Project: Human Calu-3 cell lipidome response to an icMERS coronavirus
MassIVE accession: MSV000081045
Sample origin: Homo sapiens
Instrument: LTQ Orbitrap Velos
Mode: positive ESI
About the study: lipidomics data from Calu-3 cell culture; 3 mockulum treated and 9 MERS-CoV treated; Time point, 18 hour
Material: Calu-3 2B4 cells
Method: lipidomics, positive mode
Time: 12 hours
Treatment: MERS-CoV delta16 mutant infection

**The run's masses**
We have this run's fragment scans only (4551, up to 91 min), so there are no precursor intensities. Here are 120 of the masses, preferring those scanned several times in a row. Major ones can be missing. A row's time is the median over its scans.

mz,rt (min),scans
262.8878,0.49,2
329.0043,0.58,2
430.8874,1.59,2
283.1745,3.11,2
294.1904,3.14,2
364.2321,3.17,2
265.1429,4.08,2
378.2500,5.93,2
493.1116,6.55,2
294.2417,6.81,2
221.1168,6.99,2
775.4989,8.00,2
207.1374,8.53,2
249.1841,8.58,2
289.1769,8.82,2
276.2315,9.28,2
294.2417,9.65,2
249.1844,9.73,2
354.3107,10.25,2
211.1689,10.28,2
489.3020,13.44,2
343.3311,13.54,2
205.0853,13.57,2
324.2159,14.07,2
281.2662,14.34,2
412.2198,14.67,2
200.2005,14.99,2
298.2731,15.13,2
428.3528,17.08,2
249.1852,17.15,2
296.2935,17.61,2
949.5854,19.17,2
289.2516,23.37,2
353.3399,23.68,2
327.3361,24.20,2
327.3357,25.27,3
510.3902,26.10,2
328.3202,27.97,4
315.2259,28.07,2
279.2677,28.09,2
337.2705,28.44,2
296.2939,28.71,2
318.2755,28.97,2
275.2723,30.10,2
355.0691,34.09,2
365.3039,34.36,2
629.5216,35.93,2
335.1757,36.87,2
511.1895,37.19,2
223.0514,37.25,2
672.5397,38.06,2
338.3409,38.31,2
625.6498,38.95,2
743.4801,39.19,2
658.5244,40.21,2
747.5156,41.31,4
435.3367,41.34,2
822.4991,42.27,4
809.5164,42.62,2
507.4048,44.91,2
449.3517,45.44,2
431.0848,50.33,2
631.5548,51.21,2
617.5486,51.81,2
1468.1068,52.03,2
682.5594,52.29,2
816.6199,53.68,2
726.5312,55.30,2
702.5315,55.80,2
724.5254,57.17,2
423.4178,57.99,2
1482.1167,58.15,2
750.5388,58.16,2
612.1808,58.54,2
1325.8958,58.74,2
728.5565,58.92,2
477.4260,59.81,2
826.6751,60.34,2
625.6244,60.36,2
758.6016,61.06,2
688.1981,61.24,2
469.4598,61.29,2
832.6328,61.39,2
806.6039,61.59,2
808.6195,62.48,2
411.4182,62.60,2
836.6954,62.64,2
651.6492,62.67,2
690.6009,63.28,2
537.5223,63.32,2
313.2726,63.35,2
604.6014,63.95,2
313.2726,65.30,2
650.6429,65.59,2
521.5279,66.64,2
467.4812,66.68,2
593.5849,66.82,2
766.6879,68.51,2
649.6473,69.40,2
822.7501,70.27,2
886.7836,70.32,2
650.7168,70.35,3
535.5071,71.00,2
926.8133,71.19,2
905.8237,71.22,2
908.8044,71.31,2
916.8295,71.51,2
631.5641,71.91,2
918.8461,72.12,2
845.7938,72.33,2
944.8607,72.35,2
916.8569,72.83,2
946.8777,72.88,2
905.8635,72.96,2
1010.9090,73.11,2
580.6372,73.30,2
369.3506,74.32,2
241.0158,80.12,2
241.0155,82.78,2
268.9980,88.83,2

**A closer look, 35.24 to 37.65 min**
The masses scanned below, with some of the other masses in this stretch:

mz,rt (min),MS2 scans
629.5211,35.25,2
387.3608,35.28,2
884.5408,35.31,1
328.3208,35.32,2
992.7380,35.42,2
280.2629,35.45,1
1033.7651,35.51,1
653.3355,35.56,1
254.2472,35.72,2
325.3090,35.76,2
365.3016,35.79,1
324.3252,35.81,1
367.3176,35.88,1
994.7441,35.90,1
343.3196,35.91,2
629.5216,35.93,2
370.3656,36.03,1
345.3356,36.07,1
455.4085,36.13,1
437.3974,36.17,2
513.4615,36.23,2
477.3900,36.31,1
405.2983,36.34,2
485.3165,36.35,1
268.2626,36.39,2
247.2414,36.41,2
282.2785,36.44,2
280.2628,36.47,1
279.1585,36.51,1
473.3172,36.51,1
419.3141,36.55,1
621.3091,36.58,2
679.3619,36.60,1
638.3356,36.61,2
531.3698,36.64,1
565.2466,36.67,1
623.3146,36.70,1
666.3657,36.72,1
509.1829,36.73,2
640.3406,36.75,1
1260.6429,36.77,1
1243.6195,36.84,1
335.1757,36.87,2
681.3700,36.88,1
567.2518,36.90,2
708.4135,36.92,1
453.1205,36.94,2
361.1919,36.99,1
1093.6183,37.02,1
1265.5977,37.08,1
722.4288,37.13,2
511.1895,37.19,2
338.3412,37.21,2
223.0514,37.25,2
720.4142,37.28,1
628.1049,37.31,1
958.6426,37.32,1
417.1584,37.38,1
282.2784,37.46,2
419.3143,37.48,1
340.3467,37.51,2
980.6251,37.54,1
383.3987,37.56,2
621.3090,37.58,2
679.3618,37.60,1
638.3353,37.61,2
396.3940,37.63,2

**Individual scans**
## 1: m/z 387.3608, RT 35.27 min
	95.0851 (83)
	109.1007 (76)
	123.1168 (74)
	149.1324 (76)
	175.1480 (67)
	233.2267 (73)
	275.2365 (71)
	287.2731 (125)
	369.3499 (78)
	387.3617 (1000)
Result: Composition C27H47O+; not identified further. Confidence 1.00. Class: Steroids and steroid derivatives.
Peak assignments:
95.0851 C7H11+
109.1007 C8H13+
123.1168 C9H15+
149.1324 C11H17+
175.1480 C13H19+
233.2267 C17H29+
275.2365 C19H31O+
287.2731 C21H35+
369.3499 C27H45+
387.3617 precursor

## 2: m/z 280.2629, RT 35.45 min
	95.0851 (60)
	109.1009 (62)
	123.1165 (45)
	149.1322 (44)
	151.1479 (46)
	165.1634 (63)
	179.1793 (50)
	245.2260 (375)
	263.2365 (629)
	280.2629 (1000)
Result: Composition C18H34NO+; not identified further. Confidence 1.00.
Peak assignments:
95.0851 C7H11+
109.1009 C8H13+
123.1165 C9H15+
149.1322 C11H17+
151.1479 C11H19+
165.1634 C12H21+
179.1793 C13H23+
245.2260 C18H29+
263.2365 C18H31O+
280.2629 precursor

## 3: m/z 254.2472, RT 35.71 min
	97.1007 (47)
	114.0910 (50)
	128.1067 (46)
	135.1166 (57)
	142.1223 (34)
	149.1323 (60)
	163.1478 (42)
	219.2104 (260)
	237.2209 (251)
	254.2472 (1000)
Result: Likely formula C16H31NO ([M+H]+, ion C16H32NO+). Confidence 0.91. Class: Fatty Acyls.
Peak assignments:
97.1007 C7H13+
114.0910 C6H12NO+
128.1067 C7H14NO+
135.1166 C10H15+
142.1223 C8H16NO+
219.2104 C16H27+
237.2209 C16H29O+
254.2472 precursor

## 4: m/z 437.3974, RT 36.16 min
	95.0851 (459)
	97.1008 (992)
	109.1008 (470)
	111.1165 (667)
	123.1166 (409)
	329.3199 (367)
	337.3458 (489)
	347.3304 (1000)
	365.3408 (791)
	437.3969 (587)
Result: Best ion formula, uncertain: C28H53O3+. Confidence 0.72.
Peak assignments:
95.0851 C7H11+
97.1008 C7H13+
109.1008 C8H13+
111.1165 C8H15+
123.1166 C9H15+
337.3458 C23H45O+
347.3304 C24H43O+
365.3408 C24H45O2+
437.3969 precursor

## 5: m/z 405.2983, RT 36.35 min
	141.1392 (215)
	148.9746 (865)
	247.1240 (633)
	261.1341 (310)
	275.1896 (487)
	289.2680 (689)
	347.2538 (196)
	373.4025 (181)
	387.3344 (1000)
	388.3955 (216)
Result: Best ion formula, uncertain: C25H41O4+. A better scan would help confirm this. Much of the strong signal is not assigned to this ion.

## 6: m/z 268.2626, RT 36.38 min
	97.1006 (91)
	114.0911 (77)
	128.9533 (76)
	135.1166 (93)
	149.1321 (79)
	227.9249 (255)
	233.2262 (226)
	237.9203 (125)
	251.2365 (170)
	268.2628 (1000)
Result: Composition C17H34NO+; not identified further. Confidence 0.97.
Peak assignments:
97.1006 C7H13+
114.0911 C6H12NO+
135.1166 C10H15+
233.2262 C17H29+
251.2365 C17H31O+
268.2628 precursor

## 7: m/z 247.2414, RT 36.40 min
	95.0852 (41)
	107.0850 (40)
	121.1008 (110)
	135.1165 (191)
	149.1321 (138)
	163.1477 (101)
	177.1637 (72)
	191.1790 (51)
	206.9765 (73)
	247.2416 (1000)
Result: Composition C18H31+; not identified further. Confidence 1.00.
Peak assignments:
95.0852 C7H11+
107.0850 C8H11+
121.1008 C9H13+
135.1165 C10H15+
149.1321 C11H17+
163.1477 C12H19+
177.1637 C13H21+
191.1790 C14H23+
247.2416 precursor

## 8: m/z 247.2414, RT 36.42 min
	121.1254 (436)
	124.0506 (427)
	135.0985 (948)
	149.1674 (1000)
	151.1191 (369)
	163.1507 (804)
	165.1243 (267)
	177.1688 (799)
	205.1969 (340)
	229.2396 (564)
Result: Composition C18H31+; not identified further. A better scan would help confirm this. Much of the strong signal is not assigned to this ion.

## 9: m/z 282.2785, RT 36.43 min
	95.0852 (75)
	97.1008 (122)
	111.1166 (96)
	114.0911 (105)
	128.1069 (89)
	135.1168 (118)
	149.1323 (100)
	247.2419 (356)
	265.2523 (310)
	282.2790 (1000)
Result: C18H35NO, seen as [M+H]+: FA 18:1 amide. Belongs to fatty acid amide.
Peak assignments:
95.0852 C7H11+
97.1008 C7H13+
111.1166 C8H15+
114.0911 C6H12NO+
128.1069 C7H14NO+
135.1168 C10H15+
149.1323 C11H17+
247.2419 C18H31+
265.2523 C18H33O+
282.2790 precursor

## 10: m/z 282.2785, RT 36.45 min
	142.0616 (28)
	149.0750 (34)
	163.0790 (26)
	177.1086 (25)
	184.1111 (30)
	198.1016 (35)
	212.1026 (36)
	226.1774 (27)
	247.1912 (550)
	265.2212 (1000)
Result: Best ion formula, uncertain: C18H36NO+. A better scan would help confirm this. Much of the strong signal is not assigned to this ion.

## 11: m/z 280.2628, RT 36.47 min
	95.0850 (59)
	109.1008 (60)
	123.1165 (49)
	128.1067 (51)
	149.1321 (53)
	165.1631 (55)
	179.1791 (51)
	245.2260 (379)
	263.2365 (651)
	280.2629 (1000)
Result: Composition C18H34NO+; not identified further. Confidence 1.00. Class: Fatty Acyls.
Peak assignments:
95.0850 C7H11+
109.1008 C8H13+
123.1165 C9H15+
128.1067 C7H14NO+
149.1321 C11H17+
165.1631 C12H21+
179.1791 C13H23+
245.2260 C18H29+
263.2365 C18H31O+
280.2629 precursor

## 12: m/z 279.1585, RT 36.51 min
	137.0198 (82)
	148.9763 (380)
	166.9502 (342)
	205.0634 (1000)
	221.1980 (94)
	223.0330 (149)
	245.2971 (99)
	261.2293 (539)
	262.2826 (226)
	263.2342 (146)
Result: Composition C16H23O4+; not identified further. A better scan would help confirm this. Much of the strong signal is not assigned to this ion.

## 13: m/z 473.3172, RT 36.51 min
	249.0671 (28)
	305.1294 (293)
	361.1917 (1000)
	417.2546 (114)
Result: Likely formula C29H45O3P ([M+H]+, ion C29H46O3P+). Confidence 0.76. Class: Benzene and substituted derivatives.
Peak assignments:
305.1294 C17H22O3P+
361.1917 C21H30O3P+
417.2546 C25H38O3P+

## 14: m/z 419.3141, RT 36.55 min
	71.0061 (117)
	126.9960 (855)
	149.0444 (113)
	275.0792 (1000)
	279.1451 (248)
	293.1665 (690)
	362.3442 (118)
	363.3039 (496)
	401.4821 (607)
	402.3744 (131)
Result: Best ion formula, uncertain: C26H43O4+. A better scan would help confirm this. Much of the strong signal is not assigned to this ion.

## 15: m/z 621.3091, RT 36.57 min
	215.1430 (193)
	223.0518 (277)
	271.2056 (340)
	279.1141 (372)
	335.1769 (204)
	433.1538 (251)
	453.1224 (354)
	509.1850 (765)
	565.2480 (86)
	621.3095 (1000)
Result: Likely formula C33H50O7P2 ([M+H]+, ion C33H51O7P2+). Confidence 0.96. Class: Benzene and substituted derivatives.
Peak assignments:
215.1430 C15H19O+
223.0518 C11H12O3P+
271.2056 C19H27O+
279.1141 C15H20O3P+
335.1769 C19H28O3P+
433.1538 C19H31O7P2+
453.1224 C21H27O7P2+
509.1850 C25H35O7P2+
565.2480 C29H43O7P2+
621.3095 precursor

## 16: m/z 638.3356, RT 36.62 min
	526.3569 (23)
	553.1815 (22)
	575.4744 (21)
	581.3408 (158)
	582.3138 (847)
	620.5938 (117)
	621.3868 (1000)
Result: Best ion formula, uncertain: C33H54NO7P2+. Another ion of the same compound would help confirm this. Much of the strong signal is not assigned to this ion.

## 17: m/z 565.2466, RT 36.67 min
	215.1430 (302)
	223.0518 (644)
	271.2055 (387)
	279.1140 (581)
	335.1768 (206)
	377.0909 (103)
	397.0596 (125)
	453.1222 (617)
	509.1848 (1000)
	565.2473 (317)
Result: Best ion formula, uncertain: C29H43O7P2+. Confidence 0.58.
Peak assignments:
215.1430 C15H19O+
223.0518 C11H12O3P+
271.2055 C19H27O+
279.1140 C15H20O3P+
335.1768 C19H28O3P+
377.0909 C15H23O7P2+
397.0596 C17H19O7P2+
453.1222 C21H27O7P2+
509.1848 C25H35O7P2+
565.2473 precursor

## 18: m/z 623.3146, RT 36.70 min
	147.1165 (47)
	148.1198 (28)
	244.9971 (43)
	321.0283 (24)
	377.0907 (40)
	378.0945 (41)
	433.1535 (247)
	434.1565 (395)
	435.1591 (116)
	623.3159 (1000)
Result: Best ion formula, uncertain: C33H51O7P2+. The selected precursor is its M+2 isotope peak.

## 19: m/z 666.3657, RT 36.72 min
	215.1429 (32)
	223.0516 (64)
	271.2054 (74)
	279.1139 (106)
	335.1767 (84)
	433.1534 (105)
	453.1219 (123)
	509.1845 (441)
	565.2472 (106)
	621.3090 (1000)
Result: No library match. Tentative formulas, best first: C35H58NO7P2+, score 0.43; C29H57NNaO14+, score 0.17. Mass differences fit C2H7N to 621.3090.

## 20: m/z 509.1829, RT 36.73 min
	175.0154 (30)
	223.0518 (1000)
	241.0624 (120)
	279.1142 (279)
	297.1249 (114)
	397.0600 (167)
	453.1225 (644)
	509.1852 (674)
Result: Reads as metal adduct ion. Confidence 0.66.

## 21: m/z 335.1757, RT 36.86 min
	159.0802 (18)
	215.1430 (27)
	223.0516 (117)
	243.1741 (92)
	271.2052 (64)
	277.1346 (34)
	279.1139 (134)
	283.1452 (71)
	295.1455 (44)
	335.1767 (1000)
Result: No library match. Tentative formulas, best first: C20H28ClO2+, score 0.25. Mass differences fit C4H8 to 279.1139.

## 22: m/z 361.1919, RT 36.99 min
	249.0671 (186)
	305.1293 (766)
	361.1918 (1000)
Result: Best ion formula, uncertain: C21H30O3P+. Confidence 0.63. Class: Benzene and substituted derivatives.
Peak assignments:
249.0671 C13H14O3P+
305.1293 C17H22O3P+
361.1918 precursor
Ranked candidates for C21H29O3P [M+H]+:
CC(C)(C)c1ccc(OP(C)(=O)Oc2ccc(C(C)(C)C)cc2)cc1, p=19%
CC(C)(C)c1ccccc1OP(C)(=O)Oc1ccccc1C(C)(C)C (in silico), p=3%
none of these, p=78%

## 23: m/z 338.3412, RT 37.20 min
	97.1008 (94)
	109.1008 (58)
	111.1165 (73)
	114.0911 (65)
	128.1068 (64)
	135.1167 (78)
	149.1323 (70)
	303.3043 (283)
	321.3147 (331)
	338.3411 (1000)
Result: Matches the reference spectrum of FA 22:1 amide: C22H43NO, ion [M+H]+. (fatty acid amide).
Peak assignments:
97.1008 C7H13+
109.1008 C8H13+
111.1165 C8H15+
114.0911 C6H12NO+
128.1068 C7H14NO+
135.1167 C10H15+
149.1323 C11H17+
303.3043 C22H39+
321.3147 C22H41O+
338.3411 precursor

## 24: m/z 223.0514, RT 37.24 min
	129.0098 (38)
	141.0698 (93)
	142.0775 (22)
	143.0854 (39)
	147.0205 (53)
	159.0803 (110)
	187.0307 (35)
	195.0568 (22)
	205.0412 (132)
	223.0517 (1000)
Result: Best ion formula, uncertain: C12H12ClO2+. This spectrum alone may not be enough to confirm it. Confidence 0.78.
Peak assignments:
129.0098 C6H6ClO+
141.0698 C11H9+
142.0775 C11H10+•
143.0854 C11H11+
147.0205 C6H8ClO2+
159.0803 C11H11O+
187.0307 C12H8Cl+
195.0568 C11H12ClO+
205.0412 C12H10ClO+
223.0517 precursor

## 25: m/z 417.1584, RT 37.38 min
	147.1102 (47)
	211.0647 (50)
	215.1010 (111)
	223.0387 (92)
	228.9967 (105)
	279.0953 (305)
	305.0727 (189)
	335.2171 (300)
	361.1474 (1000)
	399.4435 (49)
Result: Best ion formula, uncertain: C19H31O6P2+. A better scan would help confirm this.

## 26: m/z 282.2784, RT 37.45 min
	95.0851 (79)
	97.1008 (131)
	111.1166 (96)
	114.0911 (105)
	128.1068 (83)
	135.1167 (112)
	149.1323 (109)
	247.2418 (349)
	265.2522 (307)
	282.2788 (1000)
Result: C18H35NO, seen as [M+H]+: FA 18:1 amide. Compound class: fatty acid amide.
Peak assignments:
95.0851 C7H11+
97.1008 C7H13+
111.1166 C8H15+
114.0911 C6H12NO+
128.1068 C7H14NO+
135.1167 C10H15+
149.1323 C11H17+
247.2418 C18H31+
265.2522 C18H33O+
282.2788 precursor

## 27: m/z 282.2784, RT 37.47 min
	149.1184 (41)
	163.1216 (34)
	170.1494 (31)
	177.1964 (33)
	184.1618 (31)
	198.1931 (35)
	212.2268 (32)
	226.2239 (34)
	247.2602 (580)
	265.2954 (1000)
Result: Best ion formula, uncertain: C18H36NO+. Much of the strong signal is not assigned to this ion.

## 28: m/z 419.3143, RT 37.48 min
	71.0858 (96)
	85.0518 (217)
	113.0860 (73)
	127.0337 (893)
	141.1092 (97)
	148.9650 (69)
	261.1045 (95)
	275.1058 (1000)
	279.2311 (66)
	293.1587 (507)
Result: Best ion formula, uncertain: C26H43O4+. Much of the strong signal is not assigned to this ion.

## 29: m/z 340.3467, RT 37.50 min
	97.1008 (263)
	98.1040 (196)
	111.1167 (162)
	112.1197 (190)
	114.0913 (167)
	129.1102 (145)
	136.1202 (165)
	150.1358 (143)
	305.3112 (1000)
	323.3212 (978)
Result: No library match. No formula scored well. Mass differences fit NH3 to 323.3212, H2O + NH3 to 305.3112. Low-mass fragments fit 114.0913 C6H12NO+, 111.1167 C8H15+, 97.1008 C7H13+.

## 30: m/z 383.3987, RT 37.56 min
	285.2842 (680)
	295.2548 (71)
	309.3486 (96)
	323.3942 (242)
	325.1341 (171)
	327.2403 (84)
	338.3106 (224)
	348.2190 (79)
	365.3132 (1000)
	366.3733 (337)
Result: Best ion formula, uncertain: C24H51N2O+. A better scan would help confirm this.

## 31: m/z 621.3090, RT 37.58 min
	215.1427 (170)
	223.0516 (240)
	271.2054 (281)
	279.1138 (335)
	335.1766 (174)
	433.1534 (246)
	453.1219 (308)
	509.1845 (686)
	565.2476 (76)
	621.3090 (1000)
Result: Likely formula C33H50O7P2 ([M+H]+, ion C33H51O7P2+). Confidence 0.96. Class: Benzene and substituted derivatives.
Peak assignments:
215.1427 C15H19O+
223.0516 C11H12O3P+
271.2054 C19H27O+
279.1138 C15H20O3P+
335.1766 C19H28O3P+
433.1534 C19H31O7P2+
453.1219 C21H27O7P2+
509.1845 C25H35O7P2+
565.2476 C29H43O7P2+
621.3090 precursor

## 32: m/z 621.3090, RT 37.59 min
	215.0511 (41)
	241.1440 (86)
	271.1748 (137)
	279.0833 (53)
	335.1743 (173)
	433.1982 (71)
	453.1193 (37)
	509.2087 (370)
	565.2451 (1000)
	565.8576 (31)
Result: Likely formula C33H50O7P2 ([M+H]+, ion C33H51O7P2+). Confidence 0.89. Class: Benzene and substituted derivatives. A better scan would help confirm this.
Peak assignments:
335.1743 C12H33O6P2+
565.2451 C29H43O7P2+
Ranked candidates for C33H50O7P2 [M+H]+:
CC(C)(C)c1ccc(OP2OCC3(CO2)COP(=O)(Oc2ccc(C(C)(C)C)cc2C(C)(C)C)OC3)c(C(C)(C)C)c1, p=29%
CC(C)(C)c1ccc(OP2(=O)OCC3(CO2)COP(=O)(c2ccc(C(C)(C)C)cc2C(C)(C)C)OC3)c(C(C)(C)C)c1 (in silico), p=3%
none of these, p=68%

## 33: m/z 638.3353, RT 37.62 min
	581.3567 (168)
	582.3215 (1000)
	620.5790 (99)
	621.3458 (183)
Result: Best ion formula, uncertain: C33H54NO7P2+. Another ion of the same compound would help confirm this. Confidence 0.86.
Peak assignments:
582.3215 C31H52O6P2+•

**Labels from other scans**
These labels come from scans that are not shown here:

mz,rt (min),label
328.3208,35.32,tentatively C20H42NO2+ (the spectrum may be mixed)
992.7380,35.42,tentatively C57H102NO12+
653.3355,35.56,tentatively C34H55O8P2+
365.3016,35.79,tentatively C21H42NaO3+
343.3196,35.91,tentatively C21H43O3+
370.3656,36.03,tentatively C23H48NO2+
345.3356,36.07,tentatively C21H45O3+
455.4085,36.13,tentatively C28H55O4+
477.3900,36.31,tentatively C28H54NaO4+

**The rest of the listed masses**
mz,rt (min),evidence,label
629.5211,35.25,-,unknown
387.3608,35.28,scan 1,C27H47O+
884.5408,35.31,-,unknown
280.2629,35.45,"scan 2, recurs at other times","C18H34NO+ (perhaps background, or a peak's tail)"
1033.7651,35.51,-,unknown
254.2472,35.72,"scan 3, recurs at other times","probably C16H31NO [M+H]+ (perhaps background, or a peak's tail)"
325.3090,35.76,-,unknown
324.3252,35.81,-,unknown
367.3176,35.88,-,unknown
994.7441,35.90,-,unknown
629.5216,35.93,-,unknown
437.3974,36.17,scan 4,tentatively C28H53O3+
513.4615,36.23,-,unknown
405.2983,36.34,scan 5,tentatively C25H41O4+ (the spectrum may be mixed)
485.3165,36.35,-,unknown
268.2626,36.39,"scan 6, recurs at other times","C17H34NO+ (perhaps background, or a peak's tail)"
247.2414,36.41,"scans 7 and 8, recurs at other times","C18H31+ (perhaps background, or a peak's tail)"
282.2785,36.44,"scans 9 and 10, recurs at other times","putatively FA 18:1 amide, C18H35NO [M+H]+, usually a lab contaminant (perhaps background, or a peak's tail)"
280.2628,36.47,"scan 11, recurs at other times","C18H34NO+ (perhaps background, or a peak's tail)"
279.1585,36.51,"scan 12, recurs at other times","probably C16H23O4+ (the spectrum may be mixed) (perhaps background, or a peak's tail)"
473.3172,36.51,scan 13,probably C29H45O3P [M+H]+
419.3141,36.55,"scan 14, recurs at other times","tentatively C26H43O4+ (the spectrum may be mixed) (perhaps background, or a peak's tail)"
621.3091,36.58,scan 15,probably C33H50O7P2 [M+H]+
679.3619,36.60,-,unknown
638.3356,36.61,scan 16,tentatively C33H54NO7P2+ (the spectrum may be mixed)
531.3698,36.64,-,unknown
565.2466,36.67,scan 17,tentatively C29H43O7P2+
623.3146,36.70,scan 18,perhaps an isotope peak of C33H51O7P2+
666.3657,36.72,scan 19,unknown
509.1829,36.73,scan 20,probably a metal adduct ion
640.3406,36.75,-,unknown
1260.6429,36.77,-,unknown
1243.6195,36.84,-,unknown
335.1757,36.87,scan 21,unknown
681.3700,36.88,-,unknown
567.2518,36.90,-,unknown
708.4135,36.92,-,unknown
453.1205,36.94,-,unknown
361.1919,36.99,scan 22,tentatively C21H30O3P+
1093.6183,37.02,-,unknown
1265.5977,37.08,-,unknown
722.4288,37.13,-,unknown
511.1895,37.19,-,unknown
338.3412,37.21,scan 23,"putatively FA 22:1 amide, C22H43NO [M+H]+, usually a lab contaminant"
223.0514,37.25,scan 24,tentatively C12H12ClO2+
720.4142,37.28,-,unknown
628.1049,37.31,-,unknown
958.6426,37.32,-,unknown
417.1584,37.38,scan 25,tentatively C19H31O6P2+
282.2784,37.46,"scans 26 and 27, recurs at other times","putatively FA 18:1 amide, C18H35NO [M+H]+, usually a lab contaminant (perhaps background, or a peak's tail)"
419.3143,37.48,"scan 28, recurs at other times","tentatively C26H43O4+ (the spectrum may be mixed) (perhaps background, or a peak's tail)"
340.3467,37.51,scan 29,unknown
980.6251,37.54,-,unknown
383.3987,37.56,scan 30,tentatively C24H51N2O+
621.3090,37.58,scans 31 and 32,probably C33H50O7P2 [M+H]+
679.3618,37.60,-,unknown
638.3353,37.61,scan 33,tentatively C33H54NO7P2+
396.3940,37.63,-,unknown